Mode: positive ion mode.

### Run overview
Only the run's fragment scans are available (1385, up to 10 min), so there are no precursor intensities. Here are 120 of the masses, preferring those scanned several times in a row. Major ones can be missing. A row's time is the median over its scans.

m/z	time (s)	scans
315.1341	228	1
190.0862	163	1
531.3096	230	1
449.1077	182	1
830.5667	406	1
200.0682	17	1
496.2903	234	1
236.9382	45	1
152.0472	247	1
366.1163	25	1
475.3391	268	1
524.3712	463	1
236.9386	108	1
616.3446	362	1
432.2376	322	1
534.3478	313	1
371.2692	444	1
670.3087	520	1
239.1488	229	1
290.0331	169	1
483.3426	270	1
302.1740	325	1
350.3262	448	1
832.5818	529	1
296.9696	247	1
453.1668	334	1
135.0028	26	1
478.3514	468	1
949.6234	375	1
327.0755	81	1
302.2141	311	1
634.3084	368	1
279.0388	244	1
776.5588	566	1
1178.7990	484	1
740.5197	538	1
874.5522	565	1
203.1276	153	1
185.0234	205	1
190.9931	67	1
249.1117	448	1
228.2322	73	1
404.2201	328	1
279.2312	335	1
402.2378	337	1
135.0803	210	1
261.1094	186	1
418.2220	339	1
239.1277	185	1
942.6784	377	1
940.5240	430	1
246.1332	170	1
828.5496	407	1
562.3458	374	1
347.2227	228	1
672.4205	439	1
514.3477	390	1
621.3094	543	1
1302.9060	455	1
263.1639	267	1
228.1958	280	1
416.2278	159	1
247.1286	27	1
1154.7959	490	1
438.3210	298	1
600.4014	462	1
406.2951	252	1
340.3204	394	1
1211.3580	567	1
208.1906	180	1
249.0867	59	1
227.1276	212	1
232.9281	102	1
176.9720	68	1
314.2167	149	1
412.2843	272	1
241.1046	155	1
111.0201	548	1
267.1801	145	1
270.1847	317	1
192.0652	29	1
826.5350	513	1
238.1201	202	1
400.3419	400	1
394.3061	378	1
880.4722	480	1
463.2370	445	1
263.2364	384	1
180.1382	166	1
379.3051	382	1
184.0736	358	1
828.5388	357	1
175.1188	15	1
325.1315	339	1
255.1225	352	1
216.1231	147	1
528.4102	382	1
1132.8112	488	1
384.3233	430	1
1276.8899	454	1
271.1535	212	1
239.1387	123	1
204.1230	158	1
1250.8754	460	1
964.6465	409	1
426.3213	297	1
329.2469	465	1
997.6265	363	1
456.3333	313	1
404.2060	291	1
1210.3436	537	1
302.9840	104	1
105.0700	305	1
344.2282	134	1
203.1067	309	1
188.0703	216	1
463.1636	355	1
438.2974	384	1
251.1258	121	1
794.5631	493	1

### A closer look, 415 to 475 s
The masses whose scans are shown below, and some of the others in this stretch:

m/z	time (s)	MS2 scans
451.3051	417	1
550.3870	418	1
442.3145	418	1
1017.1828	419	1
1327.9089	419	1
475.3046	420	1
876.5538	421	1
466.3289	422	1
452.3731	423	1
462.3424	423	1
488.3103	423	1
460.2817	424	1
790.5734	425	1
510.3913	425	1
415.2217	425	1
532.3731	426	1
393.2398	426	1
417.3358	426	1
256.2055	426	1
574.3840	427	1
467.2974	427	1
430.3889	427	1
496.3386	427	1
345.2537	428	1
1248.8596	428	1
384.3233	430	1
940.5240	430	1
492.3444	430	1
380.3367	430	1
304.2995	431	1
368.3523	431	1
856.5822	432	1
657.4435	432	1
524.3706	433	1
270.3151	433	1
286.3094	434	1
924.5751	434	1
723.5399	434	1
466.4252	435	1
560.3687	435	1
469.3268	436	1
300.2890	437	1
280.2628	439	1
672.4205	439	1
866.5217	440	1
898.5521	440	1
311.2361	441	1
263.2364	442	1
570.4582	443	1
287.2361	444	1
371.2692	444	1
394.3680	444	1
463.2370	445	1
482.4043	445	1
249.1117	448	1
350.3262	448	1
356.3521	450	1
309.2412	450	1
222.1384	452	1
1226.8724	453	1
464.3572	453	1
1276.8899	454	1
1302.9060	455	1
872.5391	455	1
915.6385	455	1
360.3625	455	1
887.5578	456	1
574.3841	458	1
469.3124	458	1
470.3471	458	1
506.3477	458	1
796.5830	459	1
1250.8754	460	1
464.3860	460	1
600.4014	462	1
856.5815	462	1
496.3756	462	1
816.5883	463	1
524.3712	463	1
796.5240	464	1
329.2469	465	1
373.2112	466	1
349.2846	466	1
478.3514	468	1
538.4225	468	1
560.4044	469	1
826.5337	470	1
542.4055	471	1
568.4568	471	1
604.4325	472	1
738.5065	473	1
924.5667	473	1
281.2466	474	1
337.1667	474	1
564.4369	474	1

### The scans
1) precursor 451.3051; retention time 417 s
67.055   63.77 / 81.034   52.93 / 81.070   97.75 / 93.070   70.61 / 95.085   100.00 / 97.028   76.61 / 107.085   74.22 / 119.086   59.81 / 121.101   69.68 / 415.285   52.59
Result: Best ion formula, uncertain: C26H43O6+.
Peak formulas, by exact mass: 67.055 C5H7+; 81.034 C5H5O+; 81.070 C6H9+; 93.070 C7H9+; 95.085 C7H11+; 97.028 C5H5O2+; 107.085 C8H11+; 119.086 C9H11+; 121.101 C9H13+; 415.285 C26H39O4+

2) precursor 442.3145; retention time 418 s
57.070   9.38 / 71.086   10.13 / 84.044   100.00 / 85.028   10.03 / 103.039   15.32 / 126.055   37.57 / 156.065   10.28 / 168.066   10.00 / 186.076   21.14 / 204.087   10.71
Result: Ion formula C24H44NO6+; adduct and structure open.
Peak formulas, by exact mass: 57.070 C4H9+; 71.086 C5H11+; 84.044 C4H6NO+; 85.028 C4H5O2+; 103.039 C4H7O3+; 126.055 C6H8NO2+; 156.065 C7H10NO3+; 168.066 C8H10NO3+; 186.076 C8H12NO4+; 204.087 C8H14NO5+
Chance of each structure: CCCCCCCCCCCCCCCC(=O)N(C(C)=O)C1C(O)OC(CO)C(O)C1O as [M+H-H2O]+ (in silico) 10%; CCCCCCCCCCCCCCCC(=O)OCC(O)COC(=O)C1CCC(=O)N1 as [M+H]+ 3%; something else 87%

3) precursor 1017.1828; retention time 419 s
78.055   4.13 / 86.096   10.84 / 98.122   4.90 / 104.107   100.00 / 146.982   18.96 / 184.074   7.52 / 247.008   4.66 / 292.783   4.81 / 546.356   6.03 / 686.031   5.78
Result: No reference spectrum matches. Formula: undetermined. Small ions: 104.107 C5H14NO+, 86.096 C5H12N+.

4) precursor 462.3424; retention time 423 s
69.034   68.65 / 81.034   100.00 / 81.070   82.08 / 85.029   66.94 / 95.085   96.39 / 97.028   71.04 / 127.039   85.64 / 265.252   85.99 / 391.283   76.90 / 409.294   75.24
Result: Ion C24H48NO7+, likely [M+NH4]+ of C24H44O7; structure open.
Peak formulas, by exact mass: 69.034 C4H5O+; 81.034 C5H5O+; 81.070 C6H9+; 85.029 C4H5O2+; 95.085 C7H11+; 97.028 C5H5O2+; 127.039 C6H7O3+; 265.252 C18H33O+; 391.283 C24H39O4+; 409.294 C24H41O5+

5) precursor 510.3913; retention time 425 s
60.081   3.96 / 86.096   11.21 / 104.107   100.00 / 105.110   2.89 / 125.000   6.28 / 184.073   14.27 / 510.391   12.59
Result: [M+H]+ of LPC O-18:0, C26H56NO6P; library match, given at the level the spectrum supports. (ether lysophosphatidylcholine).
Peak formulas, by exact mass: 60.081 C3H10N+; 86.096 C5H12N+; 104.107 C5H14NO+; 125.000 C2H6O4P+; 184.073 C5H15NO4P+; 510.391 C26H57NO6P+ (precursor)

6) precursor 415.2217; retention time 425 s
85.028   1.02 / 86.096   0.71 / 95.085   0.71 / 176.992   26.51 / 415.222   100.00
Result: Likely CPA(16:0/0:0), CCCCCCCCCCCCCCCC(=O)OCC1COP(=O)(O)O1 or a close isomer (C19H37O6P, [M+Na]+). A better scan would help confirm this.
Peak formulas, by exact mass: 176.992 C3H7NaO5P+; 415.222 C19H37NaO6P+ (precursor)

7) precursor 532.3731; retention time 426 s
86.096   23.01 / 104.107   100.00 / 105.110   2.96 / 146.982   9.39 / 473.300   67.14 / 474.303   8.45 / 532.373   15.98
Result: Appears at about the same time as scan 5, and together they fit one molecule, C26H56NO6P, as [M+H]+ there and [M+Na]+ here. C26H56NO6P, seen as [M+Na]+: LPC O-18:0.
Peak formulas, by exact mass: 86.096 C5H12N+; 104.107 C5H14NO+; 146.982 C2H5NaO4P+; 473.300 C23H47NaO6P+; 532.373 C26H56NNaO6P+ (precursor)

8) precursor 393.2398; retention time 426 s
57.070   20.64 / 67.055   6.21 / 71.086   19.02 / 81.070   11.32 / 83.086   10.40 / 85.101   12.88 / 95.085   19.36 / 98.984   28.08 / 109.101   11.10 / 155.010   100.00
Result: Elutes with scan 6, and the two masses fit one molecule, C19H37O6P, as [M+Na]+ there and [M+H]+ here. So this ion is probably C19H38O6P+.
Peak formulas, by exact mass: 57.070 C4H9+; 67.055 C5H7+; 71.086 C5H11+; 81.070 C6H9+; 83.086 C6H11+; 85.101 C6H13+; 95.085 C7H11+; 98.984 H4O4P+; 109.101 C8H13+; 155.010 C3H8O5P+

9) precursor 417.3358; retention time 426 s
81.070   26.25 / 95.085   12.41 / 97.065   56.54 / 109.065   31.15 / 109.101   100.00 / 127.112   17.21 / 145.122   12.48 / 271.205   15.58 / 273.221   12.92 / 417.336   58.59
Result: Ion formula C27H45O3+; adduct and structure open. Class: Steroids and steroid derivatives.
Peak formulas, by exact mass: 81.070 C6H9+; 95.085 C7H11+; 97.065 C6H9O+; 109.065 C7H9O+; 109.101 C8H13+; 127.112 C8H15O+; 145.122 C8H17O2+; 271.205 C19H27O+; 273.221 C19H29O+; 417.336 C27H45O3+ (precursor)

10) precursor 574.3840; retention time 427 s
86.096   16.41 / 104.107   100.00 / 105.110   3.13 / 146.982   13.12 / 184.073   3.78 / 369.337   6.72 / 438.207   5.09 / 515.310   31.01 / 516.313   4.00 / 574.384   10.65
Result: Ion C28H58NNaO7P+, likely [M+Na]+ of C28H58NO7P; structure open.
Peak formulas, by exact mass: 86.096 C5H12N+; 104.107 C5H14NO+; 146.982 C2H5NaO4P+; 369.337 C23H45O3+; 515.310 C25H49NaO7P+; 574.384 C28H58NNaO7P+ (precursor)

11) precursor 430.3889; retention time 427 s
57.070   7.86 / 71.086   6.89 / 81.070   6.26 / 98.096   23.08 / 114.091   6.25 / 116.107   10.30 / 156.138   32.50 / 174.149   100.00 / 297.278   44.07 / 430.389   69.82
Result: Ion C25H52NO4+, likely [M+H]+ of C25H51NO4; structure open. Class: Fatty Acyls.
Peak formulas, by exact mass: 57.070 C4H9+; 71.086 C5H11+; 81.070 C6H9+; 98.096 C6H12N+; 114.091 C6H12NO+; 116.107 C6H14NO+; 156.138 C9H18NO+; 174.149 C9H20NO2+; 297.278 C19H37O2+; 430.389 C25H52NO4+ (precursor)
Chance of each structure for C25H51NO4 [M+H]+: CCCCCCCCCCCCCCCC(=O)OC(C)CN(CC(C)O)CC(C)O (in silico) 19%; something else 81%

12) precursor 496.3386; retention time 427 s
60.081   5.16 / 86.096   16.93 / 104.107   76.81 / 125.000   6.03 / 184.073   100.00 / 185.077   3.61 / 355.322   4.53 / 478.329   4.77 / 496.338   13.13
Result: lysophosphatidylcholine; LPC 16:0; C24H50NO7P; [M+H]+. The spectrum gives chain length, not branching or attachment site.
Peak formulas, by exact mass: 60.081 C3H10N+; 86.096 C5H12N+; 104.107 C5H14NO+; 125.000 C2H6O4P+; 184.073 C5H15NO4P+; 355.322 C22H43O3+; 478.329 C24H49NO6P+; 496.338 C24H51NO7P+ (precursor)

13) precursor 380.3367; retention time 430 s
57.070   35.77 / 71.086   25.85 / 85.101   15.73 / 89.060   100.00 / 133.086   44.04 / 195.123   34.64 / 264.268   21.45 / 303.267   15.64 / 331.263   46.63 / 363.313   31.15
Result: Ion formula C20H46NO5+; adduct and structure open.
Peak formulas, by exact mass: 57.070 C4H9+; 71.086 C5H11+; 85.101 C6H13+; 195.123 C8H19O5+; 264.268 C18H34N+

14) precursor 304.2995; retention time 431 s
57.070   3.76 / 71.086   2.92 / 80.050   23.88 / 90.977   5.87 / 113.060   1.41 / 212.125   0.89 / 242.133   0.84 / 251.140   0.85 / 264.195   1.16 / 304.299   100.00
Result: [M]+ of C21H38N: Cetylpyridinium, CCCCCCCCCCCCCCCC[n+]1ccccc1, or an isomer much like it. Class: Pyridines and derivatives.
Peak formulas, by exact mass: 57.070 C4H9+; 71.086 C5H11+; 80.050 C5H6N+; 304.299 C21H38N+ (precursor)

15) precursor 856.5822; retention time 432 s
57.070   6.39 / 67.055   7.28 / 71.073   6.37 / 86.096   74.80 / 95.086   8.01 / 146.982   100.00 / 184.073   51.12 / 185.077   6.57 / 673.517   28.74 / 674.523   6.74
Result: Ion C48H84NNaO8P+, likely [M+Na]+ of C48H84NO8P; structure open.
Peak formulas, by exact mass: 57.070 C4H9+; 67.055 C5H7+; 86.096 C5H12N+; 95.086 C7H11+; 146.982 C2H5NaO4P+

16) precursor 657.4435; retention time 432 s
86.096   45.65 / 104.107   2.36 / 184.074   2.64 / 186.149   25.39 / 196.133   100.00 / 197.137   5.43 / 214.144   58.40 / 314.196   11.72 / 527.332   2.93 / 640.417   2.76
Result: Level 2: Enniatin B | C33H57N3O9 | [M+NH4]+ | C(C)(C)C1C(=O)OC(C(C)C)C(=O)N(C)C(C(C)C)C(=O)OC(C(C)C)C(=O)N(C)C(C(C)C)C(=O)OC(C(C)C)C(=O)N1C.
Peak formulas, by exact mass: 86.096 C5H12N+; 186.149 C10H20NO2+; 196.133 C11H18NO2+; 214.144 C11H20NO3+; 314.196 C16H28NO5+; 527.332 C27H47N2O8+

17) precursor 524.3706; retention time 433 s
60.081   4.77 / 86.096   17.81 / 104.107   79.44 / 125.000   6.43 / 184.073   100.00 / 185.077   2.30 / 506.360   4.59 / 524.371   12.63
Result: LPC 18:0, C26H54NO7P, [M+H]+; lysophosphatidylcholine by its class-specific fragments. Branching and the place of the chain on the backbone are not determined.
Peak formulas, by exact mass: 60.081 C3H10N+; 86.096 C5H12N+; 104.107 C5H14NO+; 125.000 C2H6O4P+; 184.073 C5H15NO4P+; 506.360 C26H53NO6P+; 524.371 C26H55NO7P+ (precursor)

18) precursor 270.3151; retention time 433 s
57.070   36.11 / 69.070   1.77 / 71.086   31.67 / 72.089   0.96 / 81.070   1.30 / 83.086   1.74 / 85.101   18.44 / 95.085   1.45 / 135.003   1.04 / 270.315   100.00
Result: Ion formula C18H40N+; adduct and structure open. Class: Organonitrogen compounds.
Peak formulas, by exact mass: 57.070 C4H9+; 69.070 C5H9+; 71.086 C5H11+; 83.086 C6H11+; 85.101 C6H13+; 270.315 C18H40N+ (precursor)

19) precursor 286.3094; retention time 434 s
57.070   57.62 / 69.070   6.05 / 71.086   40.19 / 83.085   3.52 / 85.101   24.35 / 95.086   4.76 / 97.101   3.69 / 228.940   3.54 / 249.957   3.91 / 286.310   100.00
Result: Ion formula C18H40NO+; adduct and structure open.
Peak formulas, by exact mass: 57.070 C4H9+; 69.070 C5H9+; 71.086 C5H11+; 83.085 C6H11+; 85.101 C6H13+; 95.086 C7H11+; 97.101 C7H13+; 286.310 C18H40NO+ (precursor)

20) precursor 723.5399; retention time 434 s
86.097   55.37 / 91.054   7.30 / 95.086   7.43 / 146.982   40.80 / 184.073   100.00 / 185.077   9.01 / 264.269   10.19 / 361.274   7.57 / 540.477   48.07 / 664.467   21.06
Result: Ion formula C39H77N2NaO6P+; adduct and structure open. Class: Sphingolipids.
Peak formulas, by exact mass: 86.097 C5H12N+; 91.054 C7H7+; 95.086 C7H11+; 146.982 C2H5NaO4P+; 264.269 C18H34N+; 664.467 C36H68NNaO6P+

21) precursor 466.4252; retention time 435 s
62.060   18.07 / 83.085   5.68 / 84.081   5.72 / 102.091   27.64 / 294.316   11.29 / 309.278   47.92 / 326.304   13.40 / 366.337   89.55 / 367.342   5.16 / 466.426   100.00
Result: Ion C29H56NO3+, likely [M+H]+ of C29H55NO3; structure open. Class: Fatty Acyls.
Peak formulas, by exact mass: 62.060 C2H8NO+; 83.085 C6H11+; 84.081 C5H10N+; 102.091 C5H12NO+; 294.316 C20H40N+; 309.278 C20H37O2+; 326.304 C20H40NO2+; 366.337 C23H44NO2+; 466.426 C29H56NO3+ (precursor)
Chance of each structure for C29H55NO3 [M+H]+: CCCCCCCCC=CCCCCCCCC(=O)OCCN1C(C)(C)CC(O)CC1(C)C (in silico) 17%; something else 83%

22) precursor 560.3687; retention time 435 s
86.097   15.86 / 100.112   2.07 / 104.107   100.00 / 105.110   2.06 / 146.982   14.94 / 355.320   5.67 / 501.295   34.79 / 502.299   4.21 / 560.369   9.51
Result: Ion formula C27H56NNaO7P+; adduct and structure open. Class: Glycerophospholipids.
Peak formulas, by exact mass: 86.097 C5H12N+; 104.107 C5H14NO+; 146.982 C2H5NaO4P+; 355.320 C22H43O3+; 501.295 C24H47NaO7P+; 560.369 C27H56NNaO7P+ (precursor)

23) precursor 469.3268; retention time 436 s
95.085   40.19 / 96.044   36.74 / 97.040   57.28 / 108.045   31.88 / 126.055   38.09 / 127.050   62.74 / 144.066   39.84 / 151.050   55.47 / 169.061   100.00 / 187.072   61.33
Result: Ion formula C25H45N2O6+; adduct and structure open.
Peak formulas, by exact mass: 95.085 C7H11+; 96.044 C5H6NO+; 97.040 C4H5N2O+; 108.045 C6H6NO+; 126.055 C6H8NO2+; 127.050 C5H7N2O2+; 144.066 C6H10NO3+; 151.050 C7H7N2O2+; 169.061 C7H9N2O3+; 187.072 C7H11N2O4+
Chance of each structure for C25H44N2O6 [M+H]+: CCCCCCCCC=CCCCCCCCC(=O)OCC1OC2NC(=O)NC2C(O)C1O (in silico) 11%; something else 89%

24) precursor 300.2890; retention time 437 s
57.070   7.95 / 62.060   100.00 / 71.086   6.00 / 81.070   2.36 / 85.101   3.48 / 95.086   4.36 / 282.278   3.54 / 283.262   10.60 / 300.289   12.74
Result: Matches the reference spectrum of Palmitoylethanolamide. Formula C18H37NO2, ion [M+H]+, structure CCCCCCCCCCCCCCCC(=O)NCCO. The spectrum does not place double bonds or branches. Class: Carboximidic acids and derivatives.
Peak formulas, by exact mass: 57.070 C4H9+; 62.060 C2H8NO+; 71.086 C5H11+; 81.070 C6H9+; 85.101 C6H13+; 95.086 C7H11+; 282.278 C18H36NO+; 283.262 C18H35O2+; 300.289 C18H38NO2+ (precursor)

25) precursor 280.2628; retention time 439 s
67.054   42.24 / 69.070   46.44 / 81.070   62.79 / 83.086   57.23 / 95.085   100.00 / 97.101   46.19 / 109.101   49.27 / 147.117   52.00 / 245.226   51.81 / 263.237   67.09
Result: Tentatively the lipid FA 18:2 amide (C18H33NO, [M+H]+).
Peak formulas, by exact mass: 67.054 C5H7+; 69.070 C5H9+; 81.070 C6H9+; 83.086 C6H11+; 95.085 C7H11+; 97.101 C7H13+; 109.101 C8H13+; 147.117 C11H15+; 245.226 C18H29+; 263.237 C18H31O+

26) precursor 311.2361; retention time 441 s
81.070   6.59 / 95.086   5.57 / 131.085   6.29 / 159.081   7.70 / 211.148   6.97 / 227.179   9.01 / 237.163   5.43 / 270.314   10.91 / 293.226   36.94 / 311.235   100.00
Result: Best ion formula, uncertain: C22H31O+.
Peak formulas, by exact mass: 81.070 C6H9+; 95.086 C7H11+; 131.085 C10H11+; 159.081 C11H11O+; 211.148 C16H19+; 227.179 C17H23+; 237.163 C18H21+; 293.226 C22H29+; 311.235 C22H31O+ (precursor)

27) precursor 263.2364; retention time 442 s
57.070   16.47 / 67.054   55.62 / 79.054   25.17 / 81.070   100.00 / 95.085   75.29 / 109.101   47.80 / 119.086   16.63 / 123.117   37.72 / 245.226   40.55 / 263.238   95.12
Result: Appears at about the same time as scan 25, and together they fit one molecule, C18H33NO, as [M+H]+ there and [M+H-NH3]+ here. So this ion is probably C18H31O+.
Peak formulas, by exact mass: 57.070 C4H9+; 67.054 C5H7+; 79.054 C6H7+; 81.070 C6H9+; 95.085 C7H11+; 109.101 C8H13+; 119.086 C9H11+; 123.117 C9H15+; 245.226 C18H29+; 263.238 C18H31O+ (precursor)

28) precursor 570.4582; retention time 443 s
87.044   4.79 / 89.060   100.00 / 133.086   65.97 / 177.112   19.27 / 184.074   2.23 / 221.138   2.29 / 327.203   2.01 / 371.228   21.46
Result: Ion C29H64NO9+, likely [M+NH4]+ of C29H60O9; structure open. Class: Organooxygen compounds.
Peak formulas, by exact mass: 87.044 C4H7O2+; 89.060 C4H9O2+; 133.086 C6H13O3+; 177.112 C8H17O4+; 371.228 C16H35O9+
Chance of each structure for C29H60O9 [M+NH4]+: CCCCCCCCCCCC(C)OCCOCCOCCOCCOCCOCCOCCOCCO 26%; CCCCCCCCCCCCCOCCOCCOCCOCCOCCOCCOCCOCCO 14%; CCCCCCCCCCC(CC)OCCOCCOCCOCCOCCOCCOCCOCCO (in silico) 4%; CCCCCCC(CCCCCC)OCCOCCOCCOCCOCCOCCOCCOCCO (in silico) 3%; something else 53%

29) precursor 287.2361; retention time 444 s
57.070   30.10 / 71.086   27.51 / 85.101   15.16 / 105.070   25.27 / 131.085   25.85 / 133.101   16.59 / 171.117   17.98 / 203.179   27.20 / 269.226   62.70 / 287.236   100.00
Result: Ion formula C20H31O+; adduct and structure open.
Peak formulas, by exact mass: 57.070 C4H9+; 71.086 C5H11+; 85.101 C6H13+; 105.070 C8H9+; 131.085 C10H11+; 133.101 C10H13+; 171.117 C13H15+; 203.179 C15H23+; 269.226 C20H29+; 287.236 C20H31O+ (precursor)

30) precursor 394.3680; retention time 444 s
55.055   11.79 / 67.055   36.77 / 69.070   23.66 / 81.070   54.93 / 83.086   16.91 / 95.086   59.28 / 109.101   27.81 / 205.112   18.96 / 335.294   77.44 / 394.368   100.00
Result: Ion C25H48NO2+, likely [M]+ of C25H48NO2; structure open.
Peak formulas, by exact mass: 55.055 C4H7+; 67.055 C5H7+; 69.070 C5H9+; 81.070 C6H9+; 83.086 C6H11+; 95.086 C7H11+; 109.101 C8H13+; 335.294 C22H39O2+; 394.368 C25H48NO2+ (precursor)

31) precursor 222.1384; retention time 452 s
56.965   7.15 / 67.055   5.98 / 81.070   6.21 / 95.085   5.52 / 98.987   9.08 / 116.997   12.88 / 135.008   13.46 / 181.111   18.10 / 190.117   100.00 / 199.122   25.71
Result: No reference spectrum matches. Formula: undetermined.

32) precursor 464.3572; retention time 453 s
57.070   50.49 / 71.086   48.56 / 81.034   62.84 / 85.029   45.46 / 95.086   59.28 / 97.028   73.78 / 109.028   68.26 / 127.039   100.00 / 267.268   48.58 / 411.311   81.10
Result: Ion C24H50NO7+, likely [M+NH4]+ of C24H46O7; structure open.
Peak formulas, by exact mass: 57.070 C4H9+; 71.086 C5H11+; 81.034 C5H5O+; 85.029 C4H5O2+; 95.086 C7H11+; 97.028 C5H5O2+; 109.028 C6H5O2+; 127.039 C6H7O3+; 267.268 C18H35O+; 411.311 C24H43O5+
Chance of each structure for C24H46O7 [M+NH4]+: CCCCCCCCCCCCCCCCCC(=O)OCC1OC(O)C(O)C(O)C1O 19%; CCCCCCCCCCCCCCCCCC(=O)OC1C(O)C(O)C(O)C(O)C1O 6%; CCCCCCCCCCCCCCCC(=O)OCC1OC(OCC)C(O)C(O)C1O 5%; something else 70%

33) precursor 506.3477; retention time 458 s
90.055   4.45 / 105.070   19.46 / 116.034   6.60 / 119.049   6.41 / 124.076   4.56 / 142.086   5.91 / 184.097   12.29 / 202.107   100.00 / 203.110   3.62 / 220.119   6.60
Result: Ion formula C29H48NO6+; adduct and structure open.
Peak formulas, by exact mass: 90.055 C3H8NO2+; 105.070 C8H9+; 116.034 C4H6NO3+; 119.049 C8H7O+; 124.076 C7H10NO+; 142.086 C7H12NO2+; 184.097 C9H14NO3+; 202.107 C9H16NO4+; 220.119 C9H18NO5+

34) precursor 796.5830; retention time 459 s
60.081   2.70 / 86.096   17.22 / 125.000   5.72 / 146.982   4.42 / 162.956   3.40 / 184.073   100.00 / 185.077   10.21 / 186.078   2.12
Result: Best ion formula, uncertain: C45H83NO8P+.
Peak formulas, by exact mass: 86.096 C5H12N+; 125.000 C2H6O4P+; 184.073 C5H15NO4P+

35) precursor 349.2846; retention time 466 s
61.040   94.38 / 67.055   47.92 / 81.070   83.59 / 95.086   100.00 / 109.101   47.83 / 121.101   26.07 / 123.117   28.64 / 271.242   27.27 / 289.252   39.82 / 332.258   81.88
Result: Ion formula C21H37N2O2+; adduct and structure open.
Peak formulas, by exact mass: 67.055 C5H7+; 81.070 C6H9+; 95.086 C7H11+; 109.101 C8H13+; 121.101 C9H13+; 123.117 C9H15+; 271.242 C20H31+; 289.252 C20H33O+; 332.258 C21H34NO2+

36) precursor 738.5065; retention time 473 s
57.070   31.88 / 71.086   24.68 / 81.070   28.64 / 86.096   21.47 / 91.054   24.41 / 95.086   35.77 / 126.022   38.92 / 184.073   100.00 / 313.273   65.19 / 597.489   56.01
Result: Ion formula C41H73NO8P+; adduct and structure open.
Peak formulas, by exact mass: 57.070 C4H9+; 71.086 C5H11+; 81.070 C6H9+; 86.096 C5H12N+; 91.054 C7H7+; 95.086 C7H11+; 184.073 C5H15NO4P+; 313.273 C19H37O3+; 597.489 C39H65O4+

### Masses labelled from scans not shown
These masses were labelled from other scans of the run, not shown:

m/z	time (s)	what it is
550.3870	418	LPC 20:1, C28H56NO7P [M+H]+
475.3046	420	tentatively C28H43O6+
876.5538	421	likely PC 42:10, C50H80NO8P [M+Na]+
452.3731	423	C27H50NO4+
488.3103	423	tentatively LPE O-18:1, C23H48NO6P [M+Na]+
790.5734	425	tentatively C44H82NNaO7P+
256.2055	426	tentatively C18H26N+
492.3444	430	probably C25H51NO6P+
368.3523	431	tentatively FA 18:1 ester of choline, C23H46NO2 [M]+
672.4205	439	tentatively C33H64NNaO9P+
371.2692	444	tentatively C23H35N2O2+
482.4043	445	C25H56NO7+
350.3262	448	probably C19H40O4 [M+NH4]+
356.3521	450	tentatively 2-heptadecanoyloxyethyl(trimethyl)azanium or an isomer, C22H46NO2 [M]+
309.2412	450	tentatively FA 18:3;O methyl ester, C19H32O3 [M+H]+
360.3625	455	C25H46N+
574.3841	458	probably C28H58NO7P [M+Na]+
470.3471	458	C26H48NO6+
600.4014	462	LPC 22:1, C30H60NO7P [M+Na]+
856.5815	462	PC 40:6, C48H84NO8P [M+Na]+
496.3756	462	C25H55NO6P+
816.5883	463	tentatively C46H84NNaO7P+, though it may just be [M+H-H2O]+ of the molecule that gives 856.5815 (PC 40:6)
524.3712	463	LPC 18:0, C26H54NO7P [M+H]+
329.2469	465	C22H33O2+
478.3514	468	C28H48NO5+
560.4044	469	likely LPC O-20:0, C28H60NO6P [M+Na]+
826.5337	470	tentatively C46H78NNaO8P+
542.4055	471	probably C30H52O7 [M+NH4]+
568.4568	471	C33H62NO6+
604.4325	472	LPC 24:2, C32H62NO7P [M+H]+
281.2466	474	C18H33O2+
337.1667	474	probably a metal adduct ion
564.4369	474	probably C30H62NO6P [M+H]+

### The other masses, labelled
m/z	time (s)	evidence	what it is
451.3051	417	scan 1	tentatively C26H43O6+
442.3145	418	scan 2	C24H44NO6+
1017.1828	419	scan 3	unlabelled
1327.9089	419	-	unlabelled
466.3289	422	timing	probably [M+H]+ of the molecule that gives 488.3103 (tentatively LPE O-18:1)
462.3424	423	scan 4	probably C24H44O7 [M+NH4]+
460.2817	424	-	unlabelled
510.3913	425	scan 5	putatively LPC O-18:0, C26H56NO6P [M+H]+
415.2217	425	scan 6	likely CPA(16:0/0:0) or an isomer, C19H37O6P [M+Na]+
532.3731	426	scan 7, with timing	probably [M+Na]+ of the molecule that gives 510.3913 (putatively LPC O-18:0)
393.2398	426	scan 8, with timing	probably [M+H]+ of the molecule that gives 415.2217 (likely CPA(16:0/0:0) or an isomer)
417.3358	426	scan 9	C27H45O3+
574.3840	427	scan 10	probably C28H58NO7P [M+Na]+
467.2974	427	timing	probably [M+Na]+ of the molecule that gives 462.3424 (C24H44O7)
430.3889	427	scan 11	probably C25H51NO4 [M+H]+
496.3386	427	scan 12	LPC 16:0, C24H50NO7P [M+H]+
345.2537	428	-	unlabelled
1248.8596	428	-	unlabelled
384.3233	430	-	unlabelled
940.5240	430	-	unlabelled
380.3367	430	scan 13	C20H46NO5+
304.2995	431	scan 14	Cetylpyridinium or an isomer, C21H38N [M]+, usually a lab contaminant
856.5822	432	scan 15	probably C48H84NO8P [M+Na]+
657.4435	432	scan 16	putatively Enniatin B, C33H57N3O9 [M+NH4]+
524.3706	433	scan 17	LPC 18:0, C26H54NO7P [M+H]+
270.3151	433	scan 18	C18H40N+
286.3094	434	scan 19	C18H40NO+
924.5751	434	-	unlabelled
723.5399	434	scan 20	C39H77N2NaO6P+
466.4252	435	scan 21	probably C29H55NO3 [M+H]+
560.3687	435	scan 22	C27H56NNaO7P+
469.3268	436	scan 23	C25H45N2O6+
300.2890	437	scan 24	putatively Palmitoylethanolamide or an isomer, C18H37NO2 [M+H]+
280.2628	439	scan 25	tentatively FA 18:2 amide, C18H33NO [M+H]+
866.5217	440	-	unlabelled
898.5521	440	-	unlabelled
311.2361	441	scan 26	tentatively C22H31O+
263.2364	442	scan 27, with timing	probably [M+H-NH3]+ of the molecule that gives 280.2628 (tentatively FA 18:2 amide)
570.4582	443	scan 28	probably C29H60O9 [M+NH4]+
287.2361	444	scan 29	C20H31O+
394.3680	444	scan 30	probably C25H48NO2 [M]+
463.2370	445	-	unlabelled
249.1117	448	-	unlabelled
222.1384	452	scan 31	unlabelled
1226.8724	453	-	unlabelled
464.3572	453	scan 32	probably C24H46O7 [M+NH4]+
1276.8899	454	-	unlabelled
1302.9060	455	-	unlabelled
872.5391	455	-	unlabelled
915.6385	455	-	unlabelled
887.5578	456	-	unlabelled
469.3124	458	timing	probably [M+Na]+ of the molecule that gives 464.3572 (C24H46O7)
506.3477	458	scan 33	C29H48NO6+
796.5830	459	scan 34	tentatively C45H83NO8P+
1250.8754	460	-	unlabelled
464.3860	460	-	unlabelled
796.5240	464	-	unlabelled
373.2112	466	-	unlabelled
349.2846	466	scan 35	C21H37N2O2+
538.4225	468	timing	probably [M+H]+ of the molecule that gives 560.4044 (likely LPC O-20:0)
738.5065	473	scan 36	C41H73NO8P+
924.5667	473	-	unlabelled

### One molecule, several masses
- At 423 s, 2 masses probably come from one molecule, C24H44O7: 462.3424 [M+NH4]+ and 467.2974 [M+Na]+.
- At 423 s, 2 masses probably come from one molecule, tentatively LPE O-18:1 (C23H48NO6P): 488.3103 [M+Na]+ and 466.3289 [M+H]+.
- At 425 s, 2 masses probably come from one molecule, putatively LPC O-18:0 (C26H56NO6P): 510.3913 [M+H]+ and 532.3731 [M+Na]+.
- At 425 s, 2 masses probably come from one molecule, likely CPA(16:0/0:0) or an isomer (C19H37O6P): 415.2217 [M+Na]+ and 393.2398 [M+H]+.
- At 439 s, 2 masses probably come from one molecule, tentatively FA 18:2 amide (C18H33NO): 280.2628 [M+H]+ and 263.2364 [M+H-NH3]+.
- At 453 s, 2 masses probably come from one molecule, C24H46O7: 464.3572 [M+NH4]+ and 469.3124 [M+Na]+.
- At 469 s, 2 masses probably come from one molecule, likely LPC O-20:0 (C28H60NO6P): 560.4044 [M+Na]+ and 538.4225 [M+H]+.